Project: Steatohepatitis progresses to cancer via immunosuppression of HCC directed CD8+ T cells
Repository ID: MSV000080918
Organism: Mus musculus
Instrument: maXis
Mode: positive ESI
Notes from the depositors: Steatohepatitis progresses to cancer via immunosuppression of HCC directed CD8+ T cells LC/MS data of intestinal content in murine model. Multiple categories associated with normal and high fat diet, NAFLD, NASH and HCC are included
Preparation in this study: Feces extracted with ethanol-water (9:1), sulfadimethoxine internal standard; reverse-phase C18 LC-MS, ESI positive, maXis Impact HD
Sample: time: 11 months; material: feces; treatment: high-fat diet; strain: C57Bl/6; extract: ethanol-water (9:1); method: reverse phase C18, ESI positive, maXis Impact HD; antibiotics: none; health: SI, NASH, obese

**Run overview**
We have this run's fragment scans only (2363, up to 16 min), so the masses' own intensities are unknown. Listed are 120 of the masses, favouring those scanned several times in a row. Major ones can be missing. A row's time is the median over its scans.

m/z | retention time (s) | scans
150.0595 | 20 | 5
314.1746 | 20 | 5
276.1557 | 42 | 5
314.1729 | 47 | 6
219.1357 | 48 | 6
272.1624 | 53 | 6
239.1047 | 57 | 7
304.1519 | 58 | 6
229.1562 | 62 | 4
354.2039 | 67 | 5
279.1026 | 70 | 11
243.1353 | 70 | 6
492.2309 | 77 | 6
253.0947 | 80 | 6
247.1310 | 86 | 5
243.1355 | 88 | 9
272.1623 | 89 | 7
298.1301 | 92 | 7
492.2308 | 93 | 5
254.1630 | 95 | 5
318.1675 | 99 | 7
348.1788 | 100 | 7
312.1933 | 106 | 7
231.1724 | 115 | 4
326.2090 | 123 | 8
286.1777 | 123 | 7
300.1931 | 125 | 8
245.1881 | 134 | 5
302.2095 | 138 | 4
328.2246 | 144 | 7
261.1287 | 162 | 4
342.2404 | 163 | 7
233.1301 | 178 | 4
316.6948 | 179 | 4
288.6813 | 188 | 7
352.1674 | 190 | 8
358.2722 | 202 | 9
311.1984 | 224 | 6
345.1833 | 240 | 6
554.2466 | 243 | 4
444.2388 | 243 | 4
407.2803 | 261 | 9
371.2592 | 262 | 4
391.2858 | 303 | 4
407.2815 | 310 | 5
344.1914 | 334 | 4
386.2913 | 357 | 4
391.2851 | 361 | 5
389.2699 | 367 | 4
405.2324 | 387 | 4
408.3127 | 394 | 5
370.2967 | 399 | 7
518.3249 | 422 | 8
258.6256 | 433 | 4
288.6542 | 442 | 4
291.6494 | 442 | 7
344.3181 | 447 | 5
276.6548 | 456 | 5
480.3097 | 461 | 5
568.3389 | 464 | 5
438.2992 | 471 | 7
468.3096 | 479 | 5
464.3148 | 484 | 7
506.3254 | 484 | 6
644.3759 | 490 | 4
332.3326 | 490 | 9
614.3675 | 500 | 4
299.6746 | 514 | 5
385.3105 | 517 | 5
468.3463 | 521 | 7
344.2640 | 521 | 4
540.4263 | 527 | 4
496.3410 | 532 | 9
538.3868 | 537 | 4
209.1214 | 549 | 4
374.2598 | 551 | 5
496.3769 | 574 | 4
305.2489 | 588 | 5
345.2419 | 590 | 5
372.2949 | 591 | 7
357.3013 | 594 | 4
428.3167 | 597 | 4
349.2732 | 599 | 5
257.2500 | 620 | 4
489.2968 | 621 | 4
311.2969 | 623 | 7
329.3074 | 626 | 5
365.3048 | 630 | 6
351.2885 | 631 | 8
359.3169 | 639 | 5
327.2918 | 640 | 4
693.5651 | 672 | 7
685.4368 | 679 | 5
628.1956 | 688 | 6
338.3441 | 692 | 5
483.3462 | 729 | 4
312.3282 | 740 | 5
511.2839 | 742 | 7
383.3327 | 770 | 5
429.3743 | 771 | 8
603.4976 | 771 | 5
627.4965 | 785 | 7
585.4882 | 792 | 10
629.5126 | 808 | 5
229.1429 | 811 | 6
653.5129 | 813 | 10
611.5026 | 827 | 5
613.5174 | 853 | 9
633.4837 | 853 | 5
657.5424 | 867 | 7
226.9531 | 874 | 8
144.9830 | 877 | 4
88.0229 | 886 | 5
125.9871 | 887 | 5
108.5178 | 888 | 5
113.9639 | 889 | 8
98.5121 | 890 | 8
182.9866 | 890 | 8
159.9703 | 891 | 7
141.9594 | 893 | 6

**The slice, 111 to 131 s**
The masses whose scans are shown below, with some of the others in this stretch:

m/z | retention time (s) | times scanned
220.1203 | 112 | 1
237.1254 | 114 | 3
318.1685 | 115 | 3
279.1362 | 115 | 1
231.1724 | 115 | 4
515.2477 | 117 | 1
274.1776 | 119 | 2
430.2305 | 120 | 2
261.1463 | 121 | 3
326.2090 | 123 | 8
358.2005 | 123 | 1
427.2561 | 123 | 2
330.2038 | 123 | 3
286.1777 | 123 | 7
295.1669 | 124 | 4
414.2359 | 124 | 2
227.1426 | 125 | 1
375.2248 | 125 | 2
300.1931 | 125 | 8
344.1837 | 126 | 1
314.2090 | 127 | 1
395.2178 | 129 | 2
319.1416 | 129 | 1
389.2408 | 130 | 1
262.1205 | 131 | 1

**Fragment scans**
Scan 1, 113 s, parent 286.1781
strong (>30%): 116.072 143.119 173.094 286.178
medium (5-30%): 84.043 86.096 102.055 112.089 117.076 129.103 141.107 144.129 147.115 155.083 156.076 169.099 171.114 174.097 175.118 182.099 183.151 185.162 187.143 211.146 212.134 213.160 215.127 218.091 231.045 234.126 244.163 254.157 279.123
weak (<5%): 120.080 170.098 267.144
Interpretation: Likely formula C13H23N3O4 ([M+H]+, ion C13H24N3O4+).
Peaks:
  86.096 C5H12N+
  102.055 C4H8NO2+
  116.072 C5H10NO2+
  120.080 C8H10N+
  129.103 C6H13N2O+
  143.119 C7H15N2O+
  155.083 C7H11N2O2+
  156.076 C6H10N3O2+
  169.099 C8H13N2O2+
  170.098 C12H12N+
  171.114 C8H15N2O2+
  173.094 C7H13N2O3+
  183.151 C10H19N2O+
  187.143 C9H19N2O2+ (loss of C4H5NO2)
  211.146 C11H19N2O2+ (loss of C2H5NO2)
  213.160 C11H21N2O2+ (loss of C2H3NO2)
  234.126 C12H16N3O2+
  286.178 C13H24N3O4+ (precursor)
Possible structures for C13H23N3O4 [M+H]+ (probability):
  CC(C)CC(N)C(=O)NCC(=O)N1CCCC1C(=O)O 0.20
  Ile-Gly-Pro, CCC(C)C(N)C(=O)NCC(=O)N1CCCC1C(=O)O 0.05
  not listed 0.75

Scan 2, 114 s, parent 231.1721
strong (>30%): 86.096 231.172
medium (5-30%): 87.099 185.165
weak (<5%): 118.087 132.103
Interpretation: Tentatively H-Ile-Val-OH, CCC(C)C(N)C(=O)NC(C(=O)O)C(C)C or a related isomer (C11H22N2O3, [M+H]+).
Peaks:
  86.096 C5H12N+
  118.087 C5H12NO2+
  185.165 C10H21N2O+ (loss of CH2O2)
  231.172 C11H23N2O3+ (precursor)

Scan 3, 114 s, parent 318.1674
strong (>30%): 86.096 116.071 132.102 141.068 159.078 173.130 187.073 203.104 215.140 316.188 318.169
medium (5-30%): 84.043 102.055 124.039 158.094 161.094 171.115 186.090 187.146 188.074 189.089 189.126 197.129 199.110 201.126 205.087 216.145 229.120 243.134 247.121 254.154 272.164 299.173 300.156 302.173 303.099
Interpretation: Likely formula C13H23N3O6 ([M+H]+, ion C13H24N3O6+).
Peaks:
  84.043 C4H6NO+
  86.096 C5H12N+
  102.055 C4H8NO2+
  116.071 C5H10NO2+
  124.039 C6H6NO2+
  132.102 C6H14NO2+
  141.068 C6H9N2O2+
  159.078 C6H11N2O3+
  161.094 C6H13N2O3+
  171.115 C8H15N2O2+
  173.130 C8H17N2O2+
  187.073 C7H11N2O4+
  187.146 C9H19N2O2+
  189.089 C7H13N2O4+
  189.126 C8H17N2O3+
  197.129 C10H17N2O2+
  199.110 C9H15N2O3+
  201.126 C9H17N2O3+
  203.104 C8H15N2O4+
  205.087 C12H13O3+
  215.140 C10H19N2O3+
  229.120 C10H17N2O4+ (loss of C3H7NO2)
  243.134 C11H19N2O4+ (loss of C2H5NO2)
  247.121 C11H19O6+ (loss of C2H5N3)
  272.164 C12H22N3O4+ (loss of CH2O2)
  300.156 C13H22N3O5+ (loss of H2O)
  318.169 C13H24N3O6+ (precursor)

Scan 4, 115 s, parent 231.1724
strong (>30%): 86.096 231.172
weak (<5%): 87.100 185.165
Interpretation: Tentatively H-Ile-Val-OH, CCC(C)C(N)C(=O)NC(C(=O)O)C(C)C or a related isomer (C11H22N2O3, [M+H]+). Class: Carboxylic acids and derivatives.
Peaks:
  86.096 C5H12N+
  185.165 C10H21N2O+ (loss of CH2O2)
  231.172 C11H23N2O3+ (precursor)

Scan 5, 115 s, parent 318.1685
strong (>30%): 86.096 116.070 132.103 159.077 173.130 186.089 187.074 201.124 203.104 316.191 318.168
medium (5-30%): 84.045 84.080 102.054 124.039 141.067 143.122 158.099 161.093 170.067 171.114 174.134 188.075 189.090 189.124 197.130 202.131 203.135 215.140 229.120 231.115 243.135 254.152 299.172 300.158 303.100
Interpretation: Likely formula C13H23N3O6 ([M+H]+, ion C13H24N3O6+). A better scan would help confirm this.
Peaks:
  84.045 C4H6NO+
  84.080 C5H10N+
  86.096 C5H12N+
  102.054 C4H8NO2+
  116.070 C5H10NO2+
  124.039 C6H6NO2+
  132.103 C6H14NO2+
  141.067 C6H9N2O2+
  158.099 C11H12N+
  159.077 C6H11N2O3+
  161.093 C6H13N2O3+
  170.067 C4H12NO6+
  171.114 C8H15N2O2+
  173.130 C8H17N2O2+
  186.089 C7H12N3O3+
  187.074 C7H11N2O4+
  189.124 C8H17N2O3+
  197.130 C10H17N2O2+
  201.124 C9H17N2O3+
  203.104 C8H15N2O4+
  215.140 C10H19N2O3+
  229.120 C10H17N2O4+ (loss of C3H7NO2)
  243.135 C11H19N2O4+ (loss of C2H5NO2)
  254.152 C12H20N3O3+ (loss of CH2O2 + H2O)
  300.158 C13H22N3O5+ (loss of H2O)
  318.168 C13H24N3O6+ (precursor)

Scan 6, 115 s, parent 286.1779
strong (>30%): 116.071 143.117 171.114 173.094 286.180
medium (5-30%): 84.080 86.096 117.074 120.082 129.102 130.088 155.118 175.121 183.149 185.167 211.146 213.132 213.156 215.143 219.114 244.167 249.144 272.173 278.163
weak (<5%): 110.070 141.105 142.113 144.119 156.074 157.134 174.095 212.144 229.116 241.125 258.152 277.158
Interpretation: Likely formula C13H23N3O4 ([M+H]+, ion C13H24N3O4+).
Peaks:
  84.080 C5H10N+
  86.096 C5H12N+
  110.070 C5H8N3+
  116.071 C5H10NO2+
  120.082 C8H10N+
  129.102 C6H13N2O+
  130.088 C6H12NO2+
  143.117 C7H15N2O+
  155.118 C8H15N2O+
  157.134 C8H17N2O+
  171.114 C8H15N2O2+
  173.094 C7H13N2O3+
  183.149 C10H19N2O+
  185.167 C10H21N2O+
  211.146 C11H19N2O2+ (loss of C2H5NO2)
  219.114 C12H15N2O2+
  244.167 C11H22N3O3+ (loss of C2H2O)
  286.180 C13H24N3O4+ (precursor)

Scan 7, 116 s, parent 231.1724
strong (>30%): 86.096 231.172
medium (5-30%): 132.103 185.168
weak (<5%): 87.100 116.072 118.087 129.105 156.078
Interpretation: Likely formula C11H22N2O3 ([M+H]+, ion C11H23N2O3+). Class: Carboxylic acids and derivatives.
Peaks:
  86.096 C5H12N+
  132.103 C6H14NO2+ (loss of C5H9NO)
  231.172 C11H23N2O3+ (precursor)

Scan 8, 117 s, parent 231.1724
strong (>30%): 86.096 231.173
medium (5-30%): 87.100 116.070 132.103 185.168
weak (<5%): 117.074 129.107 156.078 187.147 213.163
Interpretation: Likely formula C11H22N2O3 ([M+H]+, ion C11H23N2O3+). Class: Carboxylic acids and derivatives.
Peaks:
  86.096 C5H12N+
  116.070 C5H10NO2+
  132.103 C6H14NO2+ (loss of C5H9NO)
  185.168 C10H21N2O+ (loss of CH2O2)
  187.147 C9H19N2O2+ (loss of C2H4O)
  231.173 C11H23N2O3+ (precursor)

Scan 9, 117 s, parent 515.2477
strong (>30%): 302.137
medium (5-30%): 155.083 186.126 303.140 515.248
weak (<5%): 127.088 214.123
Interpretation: Likely formula C21H34N6O9 ([M+H]+, ion C21H35N6O9+). Class: Carboxylic acids and derivatives.
Peaks:
  155.083 C7H11N2O2+
  515.248 C21H35N6O9+ (precursor)
Possible structures for C21H34N6O9 [M+H]+ (probability):
  CC(C)C(NC(=O)C(N)CC(N)=O)C(=O)N1CCCC1C(=O)NCC(=O)NC(CCC(=O)O)C(=O)O (in silico) 0.21
  not listed 0.79

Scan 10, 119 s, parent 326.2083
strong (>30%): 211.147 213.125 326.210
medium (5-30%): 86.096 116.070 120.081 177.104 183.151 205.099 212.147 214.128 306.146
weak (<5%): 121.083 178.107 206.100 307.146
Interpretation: Likely formula C16H27N3O4 ([M+H]+, ion C16H28N3O4+). Class: Polypeptides.
Peaks:
  86.096 C5H12N+
  116.070 C5H10NO2+
  120.081 C8H10N+
  177.104 C10H13N2O+
  183.151 C10H19N2O+
  211.147 C11H19N2O2+
  213.125 C10H17N2O3+
  326.210 C16H28N3O4+ (precursor)
Possible structures for C16H27N3O4 [M+H]+ (probability):
  Ile-Pro-Pro, CCC(C)C(N)C(=O)N1CCCC1C(=O)N1CCCC1C(=O)O 0.44
  Leu-Pro-Pro, CC(C)CC(N)C(=O)N1CCCC1C(=O)N1CCCC1C(=O)O 0.26
  not listed 0.30

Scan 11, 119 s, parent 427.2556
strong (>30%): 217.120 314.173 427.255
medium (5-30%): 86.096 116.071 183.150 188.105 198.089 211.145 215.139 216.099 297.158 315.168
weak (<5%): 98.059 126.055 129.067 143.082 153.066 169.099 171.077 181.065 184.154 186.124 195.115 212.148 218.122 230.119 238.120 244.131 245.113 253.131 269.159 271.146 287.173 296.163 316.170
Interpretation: Likely formula C20H34N4O6 ([M+H]+, ion C20H35N4O6+). Class: Polypeptides.
Peaks:
  86.096 C5H12N+
  116.071 C5H10NO2+
  126.055 C6H8NO2+
  129.067 C5H9N2O2+
  143.082 C6H11N2O2+
  153.066 C7H9N2O2+
  169.099 C8H13N2O2+
  171.077 C7H11N2O3+
  181.065 C13H9O+
  183.150 C10H19N2O+
  195.115 C10H15N2O2+
  198.089 C8H12N3O3+
  211.145 C11H19N2O2+
  215.139 C10H19N2O3+
  216.099 C8H14N3O4+
  217.120 C9H17N2O4+
  230.119 C14H16NO2+
  238.120 C11H16N3O3+
  244.131 C10H18N3O4+
  245.113 C10H17N2O5+
  253.131 C11H17N4O3+
Possible structures for C20H34N4O6 [M+H]+ (probability):
  CCC(C)C(N)C(=O)N1CCCC1C(=O)N1CCCC1C(=O)NC(C(=O)O)C(C)O (in silico) 0.08
  CC(C)CC(N)C(=O)N1CCCC1C(=O)N1CCCC1C(=O)NC(C(=O)O)C(C)O (in silico) 0.06
  not listed 0.86

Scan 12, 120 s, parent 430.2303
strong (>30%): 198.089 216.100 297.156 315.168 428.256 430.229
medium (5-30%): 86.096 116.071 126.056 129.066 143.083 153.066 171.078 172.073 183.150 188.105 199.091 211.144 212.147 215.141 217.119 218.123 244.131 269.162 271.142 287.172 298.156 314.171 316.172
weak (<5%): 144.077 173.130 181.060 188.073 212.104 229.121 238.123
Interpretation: Likely formula C18H31N5O7 ([M+H]+, ion C18H32N5O7+).
Peaks:
  86.096 C5H12N+
  116.071 C5H10NO2+
  126.056 C6H8NO2+
  129.066 C5H9N2O2+
  143.083 C6H11N2O2+
  144.077 C5H10N3O2+
  153.066 C7H9N2O2+
  171.078 C7H11N2O3+
  172.073 C6H10N3O3+
  173.130 C8H17N2O2+
  181.060 C8H9N2O3+
  183.150 C10H19N2O+
  188.073 C11H10NO2+
  188.105 C7H14N3O3+
  198.089 C8H12N3O3+
  211.144 C11H19N2O2+
  212.104 C9H14N3O3+
  215.141 C10H19N2O3+
  216.100 C8H14N3O4+
  217.119 C9H17N2O4+
  238.123 C16H16NO+
  244.131 C10H18N3O4+
  287.172 C12H23N4O4+
  297.156 C13H21N4O4+
  298.156 C17H20N3O2+
  315.168 C13H23N4O5+
  430.229 C18H32N5O7+ (precursor)

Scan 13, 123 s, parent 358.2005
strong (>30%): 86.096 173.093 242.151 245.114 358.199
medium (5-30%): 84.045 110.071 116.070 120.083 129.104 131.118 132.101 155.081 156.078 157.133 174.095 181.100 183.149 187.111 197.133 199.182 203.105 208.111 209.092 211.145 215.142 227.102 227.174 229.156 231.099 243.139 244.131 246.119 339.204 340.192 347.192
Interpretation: Tentative composition C16H28N3O6+. A better scan would help confirm this.
Peaks:
  84.045 C4H6NO+
  86.096 C5H12N+
  110.071 C5H8N3+
  116.070 C5H10NO2+
  129.104 C6H13N2O+
  131.118 C6H15N2O+
  132.101 C6H14NO2+
  155.081 C7H11N2O2+
  156.078 C6H10N3O2+
  157.133 C8H17N2O+
  173.093 C7H13N2O3+
  183.149 C10H19N2O+
  197.133 C15H17+
  199.182 C11H23N2O+
  209.092 C10H13N2O3+
  211.145 C11H19N2O2+
  227.102 C10H15N2O4+
  227.174 C12H23N2O2+
  229.156 C11H21N2O3+
  231.099 C9H15N2O5+
  242.151 C11H20N3O3+
  244.131 C10H18N3O4+
  245.114 C10H17N2O5+
  358.199 C16H28N3O6+ (precursor)
Possible structures for C16H27N3O6 [M+H]+ (probability):
  Pro-Glu-Ile, CCC(C)C(NC(=O)C(CCC(=O)O)NC(=O)C1CCCN1)C(=O)O 0.13
  not listed 0.87

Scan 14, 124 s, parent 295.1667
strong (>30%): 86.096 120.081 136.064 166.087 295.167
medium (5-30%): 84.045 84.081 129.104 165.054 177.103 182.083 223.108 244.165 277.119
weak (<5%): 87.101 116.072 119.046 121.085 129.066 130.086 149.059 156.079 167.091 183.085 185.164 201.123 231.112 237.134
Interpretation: [M+H]+ of C15H22N2O4; probably H-Leu-Tyr-OH, CC(C)CC(N)C(=O)NC(Cc1ccc(O)cc1)C(=O)O or a near isomer.
Peaks:
  84.045 C4H6NO+
  84.081 C5H10N+
  86.096 C5H12N+
  120.081 C8H10N+
  129.104 C6H13N2O+
  165.054 C9H9O3+
  166.087 C9H12NO2+
  177.103 C10H13N2O+
  182.083 C9H12NO3+
  223.108 C11H15N2O3+ (loss of C4H8O)
  295.167 C15H23N2O4+ (precursor)
Possible structures for C15H22N2O4 [M+H]+ (probability):
  H-Leu-Tyr-OH, CC(C)CC(N)C(=O)NC(Cc1ccc(O)cc1)C(=O)O 0.20
  Ile-Tyr, CCC(C)C(N)C(=O)NC(Cc1ccc(O)cc1)C(=O)O 0.10
  not listed 0.70

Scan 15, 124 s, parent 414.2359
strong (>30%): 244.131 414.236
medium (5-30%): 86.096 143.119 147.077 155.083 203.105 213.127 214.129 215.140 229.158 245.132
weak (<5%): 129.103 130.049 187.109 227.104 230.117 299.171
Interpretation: Likely formula C18H31N5O6 ([M+H]+, ion C18H32N5O6+). Class: Polypeptides. A better scan would help confirm this.
Peaks:
  86.096 C5H12N+
  143.119 C7H15N2O+
  147.077 C5H11N2O3+
  155.083 C7H11N2O2+
  203.105 C8H15N2O4+
  214.129 C8H16N5O2+
  215.140 C10H19N2O3+
  227.104 C10H15N2O4+
  244.131 C10H18N3O4+
  299.171 C13H23N4O4+
  414.236 C18H32N5O6+ (precursor)
Possible structures for C18H31N5O6 [M+H]+ (probability):
  CCC(C)C(NC(=O)C1CCCN1C(=O)C(N)CC(N)=O)C(=O)NC(C)C(=O)O (in silico) 0.04
  CC(C)CC(NC(=O)C1CCCN1C(=O)CNC(=O)CN)C(=O)NC(C)C(=O)O 0.03
  CC(C)CC(NC(=O)C1CCCN1C(=O)C(N)CC(N)=O)C(=O)NC(C)C(=O)O (in silico) 0.03
  not listed 0.90

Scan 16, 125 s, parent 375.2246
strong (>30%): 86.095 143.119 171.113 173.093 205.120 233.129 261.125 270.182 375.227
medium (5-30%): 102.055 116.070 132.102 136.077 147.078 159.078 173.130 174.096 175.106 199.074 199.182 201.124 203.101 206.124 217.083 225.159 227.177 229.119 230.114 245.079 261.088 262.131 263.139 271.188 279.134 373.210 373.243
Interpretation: Tentative composition C16H31N4O6+.
Peaks:
  86.095 C5H12N+
  102.055 C4H8NO2+
  116.070 C5H10NO2+
  132.102 C6H14NO2+
  136.077 C8H10NO+
  143.119 C7H15N2O+
  147.078 C5H11N2O3+
  159.078 C6H11N2O3+
  171.113 C8H15N2O2+
  173.093 C7H13N2O3+
  173.130 C8H17N2O2+
  199.182 C11H23N2O+
  201.124 C9H17N2O3+
  205.120 C8H17N2O4+
  217.083 C8H13N2O5+
  227.177 C12H23N2O2+
  229.119 C10H17N2O4+
  230.114 C9H16N3O4+
  233.129 C13H17N2O2+
  245.079 C9H13N2O6+
  261.125 C14H17N2O3+
  263.139 C14H19N2O3+
  270.182 C13H24N3O3+
  279.134 C14H19N2O4+
  375.227 C16H31N4O6+ (precursor)

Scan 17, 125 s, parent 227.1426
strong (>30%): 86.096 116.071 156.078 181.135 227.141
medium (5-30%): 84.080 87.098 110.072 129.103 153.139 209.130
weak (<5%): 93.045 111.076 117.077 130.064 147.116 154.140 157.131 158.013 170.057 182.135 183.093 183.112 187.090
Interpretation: Neutral losses: CH2O2 to 181.135. No confident formula. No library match.

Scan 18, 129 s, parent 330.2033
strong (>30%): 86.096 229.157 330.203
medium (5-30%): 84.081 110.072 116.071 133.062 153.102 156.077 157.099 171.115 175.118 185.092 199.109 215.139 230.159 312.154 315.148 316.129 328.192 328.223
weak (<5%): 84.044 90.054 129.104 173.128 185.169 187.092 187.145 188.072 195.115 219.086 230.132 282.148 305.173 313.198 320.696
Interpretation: Tentative composition C15H28N3O5+.
Peaks:
  84.044 C4H6NO+
  84.081 C5H10N+
  86.096 C5H12N+
  90.054 C3H8NO2+
  110.072 C5H8N3+
  116.071 C5H10NO2+
  129.104 C6H13N2O+
  133.062 C4H9N2O3+
  153.102 C8H13N2O+
  156.077 C6H10N3O2+
  157.099 C7H13N2O2+
  171.115 C8H15N2O2+
  173.128 C8H17N2O2+
  185.092 C8H13N2O3+
  187.145 C9H19N2O2+
  195.115 C10H15N2O2+
  199.109 C9H15N2O3+
  215.139 C10H19N2O3+
  229.157 C11H21N2O3+
  230.132 C13H16N3O+
  282.148 C13H20N3O4+
  330.203 C15H28N3O5+ (precursor)
Possible structures for C15H27N3O5 [M+H]+ (probability):
  Thr-Pro-Ile, CCC(C)C(NC(=O)C1CCCN1C(=O)C(N)C(C)O)C(=O)O 0.39
  Thr-Pro-Leu, CC(C)CC(NC(=O)C1CCCN1C(=O)C(N)C(C)O)C(=O)O 0.03
  not listed 0.58

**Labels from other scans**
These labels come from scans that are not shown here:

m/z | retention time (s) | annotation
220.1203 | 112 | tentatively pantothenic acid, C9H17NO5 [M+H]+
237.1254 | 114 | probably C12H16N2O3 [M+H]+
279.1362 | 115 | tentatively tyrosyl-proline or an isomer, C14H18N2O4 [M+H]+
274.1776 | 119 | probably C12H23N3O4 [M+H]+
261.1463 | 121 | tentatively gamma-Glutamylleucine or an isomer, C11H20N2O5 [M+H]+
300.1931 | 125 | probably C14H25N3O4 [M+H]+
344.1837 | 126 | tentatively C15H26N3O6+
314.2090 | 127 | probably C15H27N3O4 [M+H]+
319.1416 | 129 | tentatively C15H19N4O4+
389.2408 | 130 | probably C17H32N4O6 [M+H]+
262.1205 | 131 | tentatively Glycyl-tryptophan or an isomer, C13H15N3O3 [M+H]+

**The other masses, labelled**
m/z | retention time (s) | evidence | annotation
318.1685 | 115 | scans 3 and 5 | probably C13H23N3O6 [M+H]+
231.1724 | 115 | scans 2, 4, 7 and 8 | tentatively H-Ile-Val-OH or an isomer, C11H22N2O3 [M+H]+
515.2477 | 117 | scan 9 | probably C21H34N6O9 [M+H]+
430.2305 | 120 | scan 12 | probably C18H31N5O7 [M+H]+
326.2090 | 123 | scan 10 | probably C16H27N3O4 [M+H]+
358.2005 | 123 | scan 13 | tentatively C16H28N3O6+
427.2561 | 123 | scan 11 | probably C20H34N4O6 [M+H]+
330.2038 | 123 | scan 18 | tentatively C15H28N3O5+
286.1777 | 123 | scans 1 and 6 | probably C13H23N3O4 [M+H]+
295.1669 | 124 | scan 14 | likely H-Leu-Tyr-OH or an isomer, C15H22N2O4 [M+H]+
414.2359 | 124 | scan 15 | probably C18H31N5O6 [M+H]+
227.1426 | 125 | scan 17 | not assigned
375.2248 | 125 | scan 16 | tentatively C16H31N4O6+
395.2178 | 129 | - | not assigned